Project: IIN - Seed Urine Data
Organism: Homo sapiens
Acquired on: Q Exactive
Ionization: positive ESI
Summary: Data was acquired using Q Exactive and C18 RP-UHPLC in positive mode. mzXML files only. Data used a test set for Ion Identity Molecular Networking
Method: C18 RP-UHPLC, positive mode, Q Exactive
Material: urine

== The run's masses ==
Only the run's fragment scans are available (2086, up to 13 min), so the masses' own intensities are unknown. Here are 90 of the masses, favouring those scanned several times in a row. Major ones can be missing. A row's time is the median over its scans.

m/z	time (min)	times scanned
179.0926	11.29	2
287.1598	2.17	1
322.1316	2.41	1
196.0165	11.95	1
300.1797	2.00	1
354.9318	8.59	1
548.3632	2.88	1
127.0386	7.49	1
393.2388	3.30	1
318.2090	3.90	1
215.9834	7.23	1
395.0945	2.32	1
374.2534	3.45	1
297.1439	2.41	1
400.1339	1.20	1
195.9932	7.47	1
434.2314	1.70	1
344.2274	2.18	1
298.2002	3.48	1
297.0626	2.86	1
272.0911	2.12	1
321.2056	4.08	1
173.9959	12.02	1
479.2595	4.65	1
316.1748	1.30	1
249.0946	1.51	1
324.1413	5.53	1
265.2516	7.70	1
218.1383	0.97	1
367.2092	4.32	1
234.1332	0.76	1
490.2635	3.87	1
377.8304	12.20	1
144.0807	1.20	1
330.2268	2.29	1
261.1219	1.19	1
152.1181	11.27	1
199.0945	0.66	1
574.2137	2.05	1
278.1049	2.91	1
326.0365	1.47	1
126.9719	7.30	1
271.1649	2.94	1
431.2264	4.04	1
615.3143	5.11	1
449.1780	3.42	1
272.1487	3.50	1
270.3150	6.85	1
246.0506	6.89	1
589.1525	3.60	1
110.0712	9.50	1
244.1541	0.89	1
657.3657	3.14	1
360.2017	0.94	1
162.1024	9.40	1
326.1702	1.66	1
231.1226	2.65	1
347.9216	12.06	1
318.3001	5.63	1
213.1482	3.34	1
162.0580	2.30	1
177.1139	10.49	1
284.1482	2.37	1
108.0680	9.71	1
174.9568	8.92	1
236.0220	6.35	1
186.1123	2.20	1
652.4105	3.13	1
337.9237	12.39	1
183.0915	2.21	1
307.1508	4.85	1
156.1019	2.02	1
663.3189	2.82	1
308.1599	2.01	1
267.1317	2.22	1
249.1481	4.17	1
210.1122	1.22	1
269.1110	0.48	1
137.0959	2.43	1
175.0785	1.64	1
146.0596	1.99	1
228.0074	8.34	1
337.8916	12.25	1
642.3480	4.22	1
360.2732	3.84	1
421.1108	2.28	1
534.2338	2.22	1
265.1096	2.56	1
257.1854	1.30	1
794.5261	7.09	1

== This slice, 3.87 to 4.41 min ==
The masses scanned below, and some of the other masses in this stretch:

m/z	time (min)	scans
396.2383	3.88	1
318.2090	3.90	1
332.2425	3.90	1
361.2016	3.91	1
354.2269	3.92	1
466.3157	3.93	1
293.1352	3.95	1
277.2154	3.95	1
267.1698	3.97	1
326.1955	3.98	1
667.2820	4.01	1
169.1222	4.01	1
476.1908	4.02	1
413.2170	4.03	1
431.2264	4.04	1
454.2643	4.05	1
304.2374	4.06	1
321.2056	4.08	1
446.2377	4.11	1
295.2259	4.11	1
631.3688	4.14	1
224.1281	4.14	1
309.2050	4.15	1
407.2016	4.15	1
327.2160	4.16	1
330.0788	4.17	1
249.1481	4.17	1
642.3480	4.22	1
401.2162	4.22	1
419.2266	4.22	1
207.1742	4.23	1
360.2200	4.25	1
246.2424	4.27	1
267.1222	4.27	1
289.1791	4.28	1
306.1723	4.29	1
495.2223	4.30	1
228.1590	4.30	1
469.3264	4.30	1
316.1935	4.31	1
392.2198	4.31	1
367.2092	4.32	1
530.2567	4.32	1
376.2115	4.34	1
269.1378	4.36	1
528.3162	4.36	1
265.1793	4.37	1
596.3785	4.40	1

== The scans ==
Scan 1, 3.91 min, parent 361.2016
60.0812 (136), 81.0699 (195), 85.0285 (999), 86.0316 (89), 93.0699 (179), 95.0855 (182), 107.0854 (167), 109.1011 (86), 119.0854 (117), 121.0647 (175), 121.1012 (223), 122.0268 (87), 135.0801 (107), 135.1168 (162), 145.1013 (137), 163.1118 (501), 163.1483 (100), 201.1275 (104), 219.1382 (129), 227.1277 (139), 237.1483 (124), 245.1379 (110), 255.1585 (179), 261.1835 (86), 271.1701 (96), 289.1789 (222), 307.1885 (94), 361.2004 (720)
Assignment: Likely formula C21H28O5 ([M+H]+, ion C21H29O5+). Estimated probability 0.92.
Annotated peaks: 81.0699 = C6H9+; 85.0285 = C4H5O2+; 93.0699 = C7H9+; 95.0855 = C7H11+; 107.0854 = C8H11+; 109.1011 = C8H13+; 119.0854 = C9H11+; 121.0647 = C8H9O+; 121.1012 = C9H13+; 135.0801 = C9H11O+; 135.1168 = C10H15+; 145.1013 = C11H13+; 163.1118 = C11H15O+; 163.1483 = C12H19+; 201.1275 = C14H17O+; 219.1382 = C14H19O2+; 227.1277 = C12H19O4+; 237.1483 = C14H21O3+; 245.1379 = C12H21O5+; 255.1585 = C14H23O4+; 271.1701 = C18H23O2+ (loss of C3H6O3); 289.1789 = C18H25O3+ (loss of C3H4O2); 361.2004 = C21H29O5+ precursor
Ranked candidates for C21H28O5 [M+H]+: Cortisone, CC12CCC(=O)C=C1CCC1C2C(=O)CC2(C)C1CCC2(O)C(=O)CO 0.31; CC12CCC(=O)C=C1CCC1C2C(=O)CC2(C)C(C(=O)CO)CCC12O 0.05; CC(=O)C1CCC2C3CCC4=CC(=O)C(O)(O)CC4(C)C3C(=O)CC12C 0.05; other 0.59

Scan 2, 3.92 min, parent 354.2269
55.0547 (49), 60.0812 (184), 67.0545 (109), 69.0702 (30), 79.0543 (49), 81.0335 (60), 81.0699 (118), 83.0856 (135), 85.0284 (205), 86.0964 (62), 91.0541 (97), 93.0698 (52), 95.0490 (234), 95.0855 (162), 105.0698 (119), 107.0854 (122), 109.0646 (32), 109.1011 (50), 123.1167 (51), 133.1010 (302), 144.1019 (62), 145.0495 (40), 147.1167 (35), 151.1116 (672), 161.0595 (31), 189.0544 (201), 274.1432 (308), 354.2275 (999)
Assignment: Composition C19H32NO5+; not identified further. Estimated probability 1.00. Class: Fatty Acyls.
Annotated peaks: 55.0547 = C4H7+; 60.0812 = C3H10N+; 67.0545 = C5H7+; 69.0702 = C5H9+; 79.0543 = C6H7+; 81.0335 = C5H5O+; 81.0699 = C6H9+; 83.0856 = C6H11+; 85.0284 = C4H5O2+; 86.0964 = C5H12N+; 91.0541 = C7H7+; 93.0698 = C7H9+; 95.0490 = C6H7O+; 95.0855 = C7H11+; 105.0698 = C8H9+; 107.0854 = C8H11+; 109.0646 = C7H9O+; 109.1011 = C8H13+; 123.1167 = C9H15+; 133.1010 = C10H13+; 144.1019 = C7H14NO2+; 145.0495 = C6H9O4+; 147.1167 = C11H15+; 151.1116 = C10H15O+; 161.0595 = C10H9O2+; 189.0544 = C11H9O3+; 274.1432 = C16H20NO3+; 354.2275 = C19H32NO5+ precursor

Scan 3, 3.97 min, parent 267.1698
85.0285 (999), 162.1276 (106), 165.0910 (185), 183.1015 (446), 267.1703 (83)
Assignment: Likely formula C14H22N2O3 ([M+H]+, ion C14H23N2O3+). Estimated probability 0.74.
Annotated peaks: 85.0285 = C4H5O2+; 162.1276 = C11H16N+; 165.0910 = C10H13O2+; 183.1015 = C10H15O3+ (loss of C4H8N2); 267.1703 = C14H23N2O3+ precursor

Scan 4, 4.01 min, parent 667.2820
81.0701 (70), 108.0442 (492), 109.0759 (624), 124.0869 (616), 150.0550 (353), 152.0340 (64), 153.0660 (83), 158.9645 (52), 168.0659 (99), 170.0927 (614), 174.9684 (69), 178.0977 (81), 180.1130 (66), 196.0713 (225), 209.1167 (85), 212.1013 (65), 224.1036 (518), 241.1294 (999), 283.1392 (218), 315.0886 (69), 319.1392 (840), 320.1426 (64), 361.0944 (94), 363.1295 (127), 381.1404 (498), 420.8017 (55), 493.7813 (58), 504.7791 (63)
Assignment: Formula candidates: C30H43N4O13+, score 0.11. Small ions: 168.0659 C8H10NO3+, 153.0660 C7H9N2O2+, 124.0869 C6H10N3+, 109.0759 C6H9N2+, 108.0442 C6H6NO+, 81.0701 C6H9+.

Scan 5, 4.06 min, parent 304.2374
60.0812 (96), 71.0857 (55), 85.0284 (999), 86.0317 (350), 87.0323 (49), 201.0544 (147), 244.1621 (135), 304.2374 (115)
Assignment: Small ions: 85.0284 C4H5O2+, 71.0857 C5H11+, 60.0812 C3H10N+.

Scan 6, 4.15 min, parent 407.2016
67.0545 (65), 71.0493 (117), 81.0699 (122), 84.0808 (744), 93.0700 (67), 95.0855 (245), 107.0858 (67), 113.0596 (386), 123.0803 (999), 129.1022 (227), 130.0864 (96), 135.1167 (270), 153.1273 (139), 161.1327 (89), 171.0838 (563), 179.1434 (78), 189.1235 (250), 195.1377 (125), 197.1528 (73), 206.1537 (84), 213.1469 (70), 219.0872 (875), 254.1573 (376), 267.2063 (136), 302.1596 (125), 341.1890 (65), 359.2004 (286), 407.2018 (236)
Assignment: Likely formula C18H34N2O4S2 ([M+H]+, ion C18H35N2O4S2+). Estimated probability 0.89. Class: Carboxylic acids and derivatives.
Annotated peaks: 67.0545 = C5H7+; 71.0493 = C4H7O+; 81.0699 = C6H9+; 84.0808 = C5H10N+; 93.0700 = C7H9+; 95.0855 = C7H11+; 107.0858 = C8H11+; 113.0596 = C6H9O2+; 123.0803 = C8H11O+; 129.1022 = C6H13N2O+; 130.0864 = C6H12NO2+; 135.1167 = C10H15+; 153.1273 = C10H17O+; 161.1327 = C12H17+; 171.0838 = C9H15OS+; 179.1434 = C12H19O+; 189.1235 = C8H17N2O3+; 195.1377 = C12H19O2+; 197.1528 = C12H21O2+; 206.1537 = C13H20NO+; 219.0872 = C10H19OS2+; 254.1573 = C14H24NOS+; 267.2063 = C15H27N2O2+; 302.1596 = C15H28NOS2+; 341.1890 = C17H29N2O3S+; 359.2004 = C17H31N2O4S+ (loss of CH4S); 407.2018 = C18H35N2O4S2+ precursor
Ranked candidates for C18H34N2O4S2 [M+H]+: CSCCC(CCCCC(=O)NCCCCC(NC(C)=O)C(=O)O)SC (in silico) 0.12; other 0.88

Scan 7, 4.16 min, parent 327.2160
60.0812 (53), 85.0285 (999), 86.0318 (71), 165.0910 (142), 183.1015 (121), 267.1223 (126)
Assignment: Best ion formula, uncertain: C18H31O5+. Estimated probability 0.51.
Annotated peaks: 85.0285 = C4H5O2+; 165.0910 = C10H13O2+; 183.1015 = C10H15O3+

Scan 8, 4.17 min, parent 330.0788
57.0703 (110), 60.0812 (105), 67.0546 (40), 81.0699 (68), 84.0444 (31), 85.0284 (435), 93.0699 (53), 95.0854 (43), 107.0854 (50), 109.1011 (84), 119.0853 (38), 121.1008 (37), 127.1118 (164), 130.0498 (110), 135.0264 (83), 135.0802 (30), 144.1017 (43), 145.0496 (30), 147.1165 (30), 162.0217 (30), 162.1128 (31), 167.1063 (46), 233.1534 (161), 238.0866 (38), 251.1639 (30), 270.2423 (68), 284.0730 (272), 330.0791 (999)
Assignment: Formula candidates: C17H16NO4S+, score 0.74; C11H17NNaO9+, score 0.20. Top candidate: [M+H]+ of C17H15NO4S. If C17H16NO4S+: assigned product ions: 284.0730 C16H14NO2S+, 238.0866 C15H12NO2+, 162.0217 C5H8NO3S+, 145.0496 C6H9O4+, 135.0802 C9H11O+, 135.0264 C8H7S+, 130.0498 C5H8NO3+, 119.0853 C9H11+, 107.0854 C8H11+, 95.0854 C7H11+, 93.0699 C7H9+, 85.0284 C4H5O2+, 84.0444 C4H6NO+, 81.0699 C6H9+, 67.0546 C5H7+, 57.0703 C4H9+. Neutral losses: CH2O2 to 284.0730.

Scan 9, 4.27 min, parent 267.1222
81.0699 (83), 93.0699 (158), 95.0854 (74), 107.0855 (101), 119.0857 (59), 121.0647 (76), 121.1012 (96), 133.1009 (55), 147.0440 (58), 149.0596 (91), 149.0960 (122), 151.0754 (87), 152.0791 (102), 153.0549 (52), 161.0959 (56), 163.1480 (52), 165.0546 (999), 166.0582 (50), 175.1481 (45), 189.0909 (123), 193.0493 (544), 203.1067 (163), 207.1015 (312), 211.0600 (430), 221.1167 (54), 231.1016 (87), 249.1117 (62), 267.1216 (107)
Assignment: Composition C14H19O5+; not identified further. Estimated probability 1.00.
Annotated peaks: 81.0699 = C6H9+; 93.0699 = C7H9+; 95.0854 = C7H11+; 107.0855 = C8H11+; 119.0857 = C9H11+; 121.0647 = C8H9O+; 121.1012 = C9H13+; 133.1009 = C10H13+; 147.0440 = C9H7O2+; 149.0596 = C9H9O2+; 149.0960 = C10H13O+; 151.0754 = C9H11O2+; 153.0549 = C8H9O3+; 161.0959 = C11H13O+; 165.0546 = C9H9O3+; 189.0909 = C12H13O2+ (loss of C2H6O3); 193.0493 = C10H9O4+ (loss of C4H10O); 203.1067 = C13H15O2+ (loss of CH2O2 + H2O); 207.1015 = C12H15O3+ (loss of C2H4O2); 211.0600 = C10H11O5+ (loss of C4H8); 221.1167 = C13H17O3+ (loss of CH2O2); 231.1016 = C14H15O3+ (loss of 2 H2O); 249.1117 = C14H17O4+ (loss of H2O); 267.1216 = C14H19O5+ precursor

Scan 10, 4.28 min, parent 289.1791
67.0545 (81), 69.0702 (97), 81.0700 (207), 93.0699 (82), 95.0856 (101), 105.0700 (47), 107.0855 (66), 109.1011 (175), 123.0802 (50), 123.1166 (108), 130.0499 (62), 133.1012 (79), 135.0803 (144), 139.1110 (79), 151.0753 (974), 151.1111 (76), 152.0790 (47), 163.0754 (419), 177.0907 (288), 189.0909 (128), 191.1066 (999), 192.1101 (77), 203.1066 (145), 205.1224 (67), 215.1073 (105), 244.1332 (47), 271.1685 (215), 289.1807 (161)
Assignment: Composition C18H25O3+; not identified further. Estimated probability 0.99.
Annotated peaks: 67.0545 = C5H7+; 69.0702 = C5H9+; 81.0700 = C6H9+; 93.0699 = C7H9+; 95.0856 = C7H11+; 105.0700 = C8H9+; 107.0855 = C8H11+; 109.1011 = C8H13+; 123.0802 = C8H11O+; 123.1166 = C9H15+; 133.1012 = C10H13+; 135.0803 = C9H11O+; 139.1110 = C9H15O+; 151.0753 = C9H11O2+; 151.1111 = C10H15O+; 163.0754 = C10H11O2+; 177.0907 = C11H13O2+; 189.0909 = C12H13O2+; 191.1066 = C12H15O2+ (loss of C6H10O); 203.1066 = C13H15O2+ (loss of C5H10O); 205.1224 = C13H17O2+ (loss of C5H8O); 215.1073 = C14H15O2+ (loss of C4H10O); 271.1685 = C18H23O2+ (loss of H2O); 289.1807 = C18H25O3+ precursor

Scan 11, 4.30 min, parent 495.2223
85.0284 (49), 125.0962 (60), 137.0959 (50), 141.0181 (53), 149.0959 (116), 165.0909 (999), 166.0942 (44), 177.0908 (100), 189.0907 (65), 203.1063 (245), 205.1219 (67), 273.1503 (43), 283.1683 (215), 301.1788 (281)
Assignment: Composition C25H35O10+; not identified further. Estimated probability 0.94.
Annotated peaks: 85.0284 = C4H5O2+; 125.0962 = C8H13O+; 137.0959 = C9H13O+; 141.0181 = C6H5O4+; 149.0959 = C10H13O+; 165.0909 = C10H13O2+; 177.0908 = C11H13O2+; 189.0907 = C12H13O2+; 203.1063 = C13H15O2+; 205.1219 = C13H17O2+; 283.1683 = C19H23O2+; 301.1788 = C19H25O3+

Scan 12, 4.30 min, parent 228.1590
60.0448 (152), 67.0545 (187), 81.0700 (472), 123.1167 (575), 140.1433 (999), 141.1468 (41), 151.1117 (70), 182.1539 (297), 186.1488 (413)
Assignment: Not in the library, but it fragments like 1-acetamido-4-methylcyclohexane-1-carboxylic acid (CC(=O)NC1(C(=O)O)CCC(C)CC1) offset by +28.0313 = +C2H4. Ion C12H22NO3+, neutral C12H21NO3. The formula is firmer than the structure.
Annotated peaks: 60.0448 = C2H6NO+; 67.0545 = C5H7+; 81.0700 = C6H9+; 123.1167 = C9H15+; 140.1433 = C9H18N+ (loss of C3H4O3); 182.1539 = C11H20NO+ (loss of CH2O2); 186.1488 = C10H20NO2+ (loss of C2H2O)

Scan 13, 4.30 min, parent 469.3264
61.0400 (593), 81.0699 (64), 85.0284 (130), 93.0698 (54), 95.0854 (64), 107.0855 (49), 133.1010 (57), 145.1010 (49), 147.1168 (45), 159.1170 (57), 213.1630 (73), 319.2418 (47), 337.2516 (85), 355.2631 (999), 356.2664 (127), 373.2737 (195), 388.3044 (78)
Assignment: Likely formula C25H41NO6 ([M+NH4]+, ion C25H45N2O6+). Estimated probability 0.83.
Annotated peaks: 81.0699 = C6H9+; 85.0284 = C4H5O2+; 93.0698 = C7H9+; 95.0854 = C7H11+; 107.0855 = C8H11+; 133.1010 = C10H13+; 145.1010 = C11H13+; 147.1168 = C11H15+; 159.1170 = C12H15+; 213.1630 = C16H21+; 319.2418 = C24H31+; 337.2516 = C24H33O+; 355.2631 = C24H35O2+; 373.2737 = C24H37O3+; 388.3044 = C21H42NO5+ (loss of C4H3NO)
Ranked candidates for C25H41NO6 [M+NH4]+: CC(CCC(=O)O)C1CCC2C3C(O)CC4CC(OC(N)=O)CCC4(C)C3CC(O)C12C (in silico) 0.22; other 0.78

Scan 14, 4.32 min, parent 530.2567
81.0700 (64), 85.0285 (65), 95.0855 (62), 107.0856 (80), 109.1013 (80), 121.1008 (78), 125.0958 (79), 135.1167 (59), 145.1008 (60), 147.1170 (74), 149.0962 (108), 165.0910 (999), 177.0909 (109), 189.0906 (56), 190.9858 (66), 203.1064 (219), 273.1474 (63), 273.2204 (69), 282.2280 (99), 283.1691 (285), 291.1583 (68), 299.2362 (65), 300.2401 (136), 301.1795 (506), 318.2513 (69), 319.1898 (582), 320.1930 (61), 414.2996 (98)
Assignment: Likely formula C25H36O11 ([M+NH4]+, ion C25H40NO11+). Estimated probability 0.98.
Annotated peaks: 81.0700 = C6H9+; 85.0285 = C4H5O2+; 95.0855 = C7H11+; 107.0856 = C8H11+; 109.1013 = C8H13+; 121.1008 = C9H13+; 125.0958 = C8H13O+; 135.1167 = C10H15+; 145.1008 = C11H13+; 147.1170 = C11H15+; 149.0962 = C10H13O+; 165.0910 = C10H13O2+; 177.0909 = C11H13O2+; 189.0906 = C12H13O2+; 203.1064 = C13H15O2+; 273.1474 = C17H21O3+; 273.2204 = C19H29O+; 283.1691 = C19H23O2+; 291.1583 = C17H23O4+; 299.2362 = C21H31O+; 301.1795 = C19H25O3+; 319.1898 = C19H27O4+

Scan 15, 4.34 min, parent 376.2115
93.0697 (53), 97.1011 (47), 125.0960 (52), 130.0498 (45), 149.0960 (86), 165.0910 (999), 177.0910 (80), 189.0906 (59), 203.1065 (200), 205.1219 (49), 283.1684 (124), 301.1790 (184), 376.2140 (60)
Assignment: Composition C21H30NO5+; not identified further. Estimated probability 0.96.
Annotated peaks: 93.0697 = C7H9+; 97.1011 = C7H13+; 125.0960 = C8H13O+; 130.0498 = C5H8NO3+; 149.0960 = C10H13O+; 165.0910 = C10H13O2+; 177.0910 = C11H13O2+; 189.0906 = C12H13O2+; 203.1065 = C13H15O2+; 205.1219 = C13H17O2+; 283.1684 = C19H23O2+ (loss of C2H7NO3); 301.1790 = C19H25O3+ (loss of C2H5NO2); 376.2140 = C21H30NO5+ precursor

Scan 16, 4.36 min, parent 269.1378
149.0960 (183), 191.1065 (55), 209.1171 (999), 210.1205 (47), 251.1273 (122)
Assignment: Likely formula C14H20O5 ([M+H]+, ion C14H21O5+). Estimated probability 0.95.
Annotated peaks: 149.0960 = C10H13O+; 191.1065 = C12H15O2+ (loss of C2H6O3); 209.1171 = C12H17O3+ (loss of C2H4O2); 251.1273 = C14H19O4+ (loss of H2O)
Ranked candidates for C14H20O5 [M+H]+: 3,4-dimethyl-5-carboxyethyl-2-furanpentanoic acid, Cc1c(CCCCC(=O)O)oc(CCC(=O)O)c1C 0.45; CCCCCc1oc(CCC(=O)O)c(C(=O)O)c1C 0.21; 2-[3-(carboxymethyl)-5-hydroxy-1-adamantyl]acetic acid, O=C(O)CC12CC3CC(O)(C1)CC(CC(=O)O)(C3)C2 0.04; CC1CCC2CC(=O)OC3OC4(C)CCC1C23OO4 0.03; other 0.27

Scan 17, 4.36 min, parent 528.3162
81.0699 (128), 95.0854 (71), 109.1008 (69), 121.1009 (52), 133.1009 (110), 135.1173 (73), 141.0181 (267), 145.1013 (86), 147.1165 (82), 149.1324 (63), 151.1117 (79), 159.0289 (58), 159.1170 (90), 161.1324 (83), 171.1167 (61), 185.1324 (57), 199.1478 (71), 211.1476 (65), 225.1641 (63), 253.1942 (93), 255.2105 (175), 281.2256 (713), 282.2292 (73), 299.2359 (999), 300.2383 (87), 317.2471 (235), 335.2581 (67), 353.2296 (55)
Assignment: Likely formula C27H42O9 ([M+NH4]+, ion C27H46NO9+). Estimated probability 0.99.
Annotated peaks: 81.0699 = C6H9+; 95.0854 = C7H11+; 109.1008 = C8H13+; 121.1009 = C9H13+; 133.1009 = C10H13+; 135.1173 = C10H15+; 141.0181 = C6H5O4+; 145.1013 = C11H13+; 147.1165 = C11H15+; 149.1324 = C11H17+; 151.1117 = C10H15O+; 159.0289 = C6H7O5+; 159.1170 = C12H15+; 161.1324 = C12H17+; 171.1167 = C13H15+; 185.1324 = C14H17+; 199.1478 = C15H19+; 211.1476 = C16H19+; 225.1641 = C17H21+; 253.1942 = C19H25+; 255.2105 = C19H27+; 281.2256 = C21H29+; 299.2359 = C21H31O+; 317.2471 = C21H33O2+; 335.2581 = C21H35O3+

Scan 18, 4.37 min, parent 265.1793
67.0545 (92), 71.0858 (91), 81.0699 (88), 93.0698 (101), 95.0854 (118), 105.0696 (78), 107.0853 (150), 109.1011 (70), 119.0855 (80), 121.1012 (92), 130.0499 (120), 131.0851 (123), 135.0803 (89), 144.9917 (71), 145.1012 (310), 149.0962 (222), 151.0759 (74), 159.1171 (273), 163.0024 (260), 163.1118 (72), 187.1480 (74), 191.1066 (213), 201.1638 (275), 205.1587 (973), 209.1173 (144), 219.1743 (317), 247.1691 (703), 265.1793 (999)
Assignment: Composition C16H25O3+; not identified further. Estimated probability 0.94.
Annotated peaks: 67.0545 = C5H7+; 71.0858 = C5H11+; 81.0699 = C6H9+; 93.0698 = C7H9+; 95.0854 = C7H11+; 105.0696 = C8H9+; 107.0853 = C8H11+; 109.1011 = C8H13+; 119.0855 = C9H11+; 121.1012 = C9H13+; 131.0851 = C10H11+; 135.0803 = C9H11O+; 145.1012 = C11H13+; 149.0962 = C10H13O+; 151.0759 = C9H11O2+; 159.1171 = C12H15+; 163.1118 = C11H15O+; 187.1480 = C14H19+ (loss of C2H6O3); 191.1066 = C12H15O2+ (loss of C4H10O); 201.1638 = C15H21+ (loss of CH2O2 + H2O); 205.1587 = C14H21O+ (loss of C2H4O2); 209.1173 = C12H17O3+ (loss of C4H8); 219.1743 = C15H23O+ (loss of CH2O2); 247.1691 = C16H23O2+ (loss of H2O); 265.1793 = C16H25O3+ precursor

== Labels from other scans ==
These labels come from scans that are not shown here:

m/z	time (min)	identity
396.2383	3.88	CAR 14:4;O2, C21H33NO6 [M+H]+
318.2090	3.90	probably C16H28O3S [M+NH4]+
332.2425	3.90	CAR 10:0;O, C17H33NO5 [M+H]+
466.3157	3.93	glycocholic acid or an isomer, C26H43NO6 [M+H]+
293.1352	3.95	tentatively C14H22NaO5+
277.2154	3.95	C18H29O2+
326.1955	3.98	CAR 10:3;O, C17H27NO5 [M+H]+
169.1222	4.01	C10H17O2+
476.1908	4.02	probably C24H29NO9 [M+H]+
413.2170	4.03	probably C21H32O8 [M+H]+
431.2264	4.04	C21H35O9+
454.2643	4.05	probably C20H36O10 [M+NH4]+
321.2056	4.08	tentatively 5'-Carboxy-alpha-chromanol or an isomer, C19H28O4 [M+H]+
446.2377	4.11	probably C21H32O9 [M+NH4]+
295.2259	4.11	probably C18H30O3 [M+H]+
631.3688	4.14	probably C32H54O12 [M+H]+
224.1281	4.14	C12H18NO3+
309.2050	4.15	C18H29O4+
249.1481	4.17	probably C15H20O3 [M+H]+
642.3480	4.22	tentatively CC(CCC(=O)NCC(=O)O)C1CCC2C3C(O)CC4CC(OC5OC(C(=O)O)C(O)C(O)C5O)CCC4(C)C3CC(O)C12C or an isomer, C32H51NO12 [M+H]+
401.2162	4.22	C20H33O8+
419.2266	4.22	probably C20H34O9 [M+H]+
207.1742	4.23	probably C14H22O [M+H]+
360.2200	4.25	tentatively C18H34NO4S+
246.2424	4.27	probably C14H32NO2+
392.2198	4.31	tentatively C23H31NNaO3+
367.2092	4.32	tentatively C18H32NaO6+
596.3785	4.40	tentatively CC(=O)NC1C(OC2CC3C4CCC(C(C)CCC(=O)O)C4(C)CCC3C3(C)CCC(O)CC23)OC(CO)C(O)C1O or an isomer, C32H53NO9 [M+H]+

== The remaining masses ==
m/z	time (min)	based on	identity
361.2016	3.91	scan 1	probably C21H28O5 [M+H]+
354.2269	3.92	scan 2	C19H32NO5+
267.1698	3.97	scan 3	probably C14H22N2O3 [M+H]+
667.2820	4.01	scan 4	unknown
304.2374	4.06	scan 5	unknown
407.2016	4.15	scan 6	probably C18H34N2O4S2 [M+H]+
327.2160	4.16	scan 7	tentatively C18H31O5+
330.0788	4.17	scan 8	unknown
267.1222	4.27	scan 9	C14H19O5+
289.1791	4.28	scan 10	C18H25O3+
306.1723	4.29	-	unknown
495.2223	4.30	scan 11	C25H35O10+
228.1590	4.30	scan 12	C12H22NO3+
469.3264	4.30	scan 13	probably C25H41NO6 [M+NH4]+
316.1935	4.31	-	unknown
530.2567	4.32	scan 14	probably C25H36O11 [M+NH4]+
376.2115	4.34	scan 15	C21H30NO5+
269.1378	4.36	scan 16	probably C14H20O5 [M+H]+
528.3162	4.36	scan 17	probably C27H42O9 [M+NH4]+
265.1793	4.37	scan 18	C16H25O3+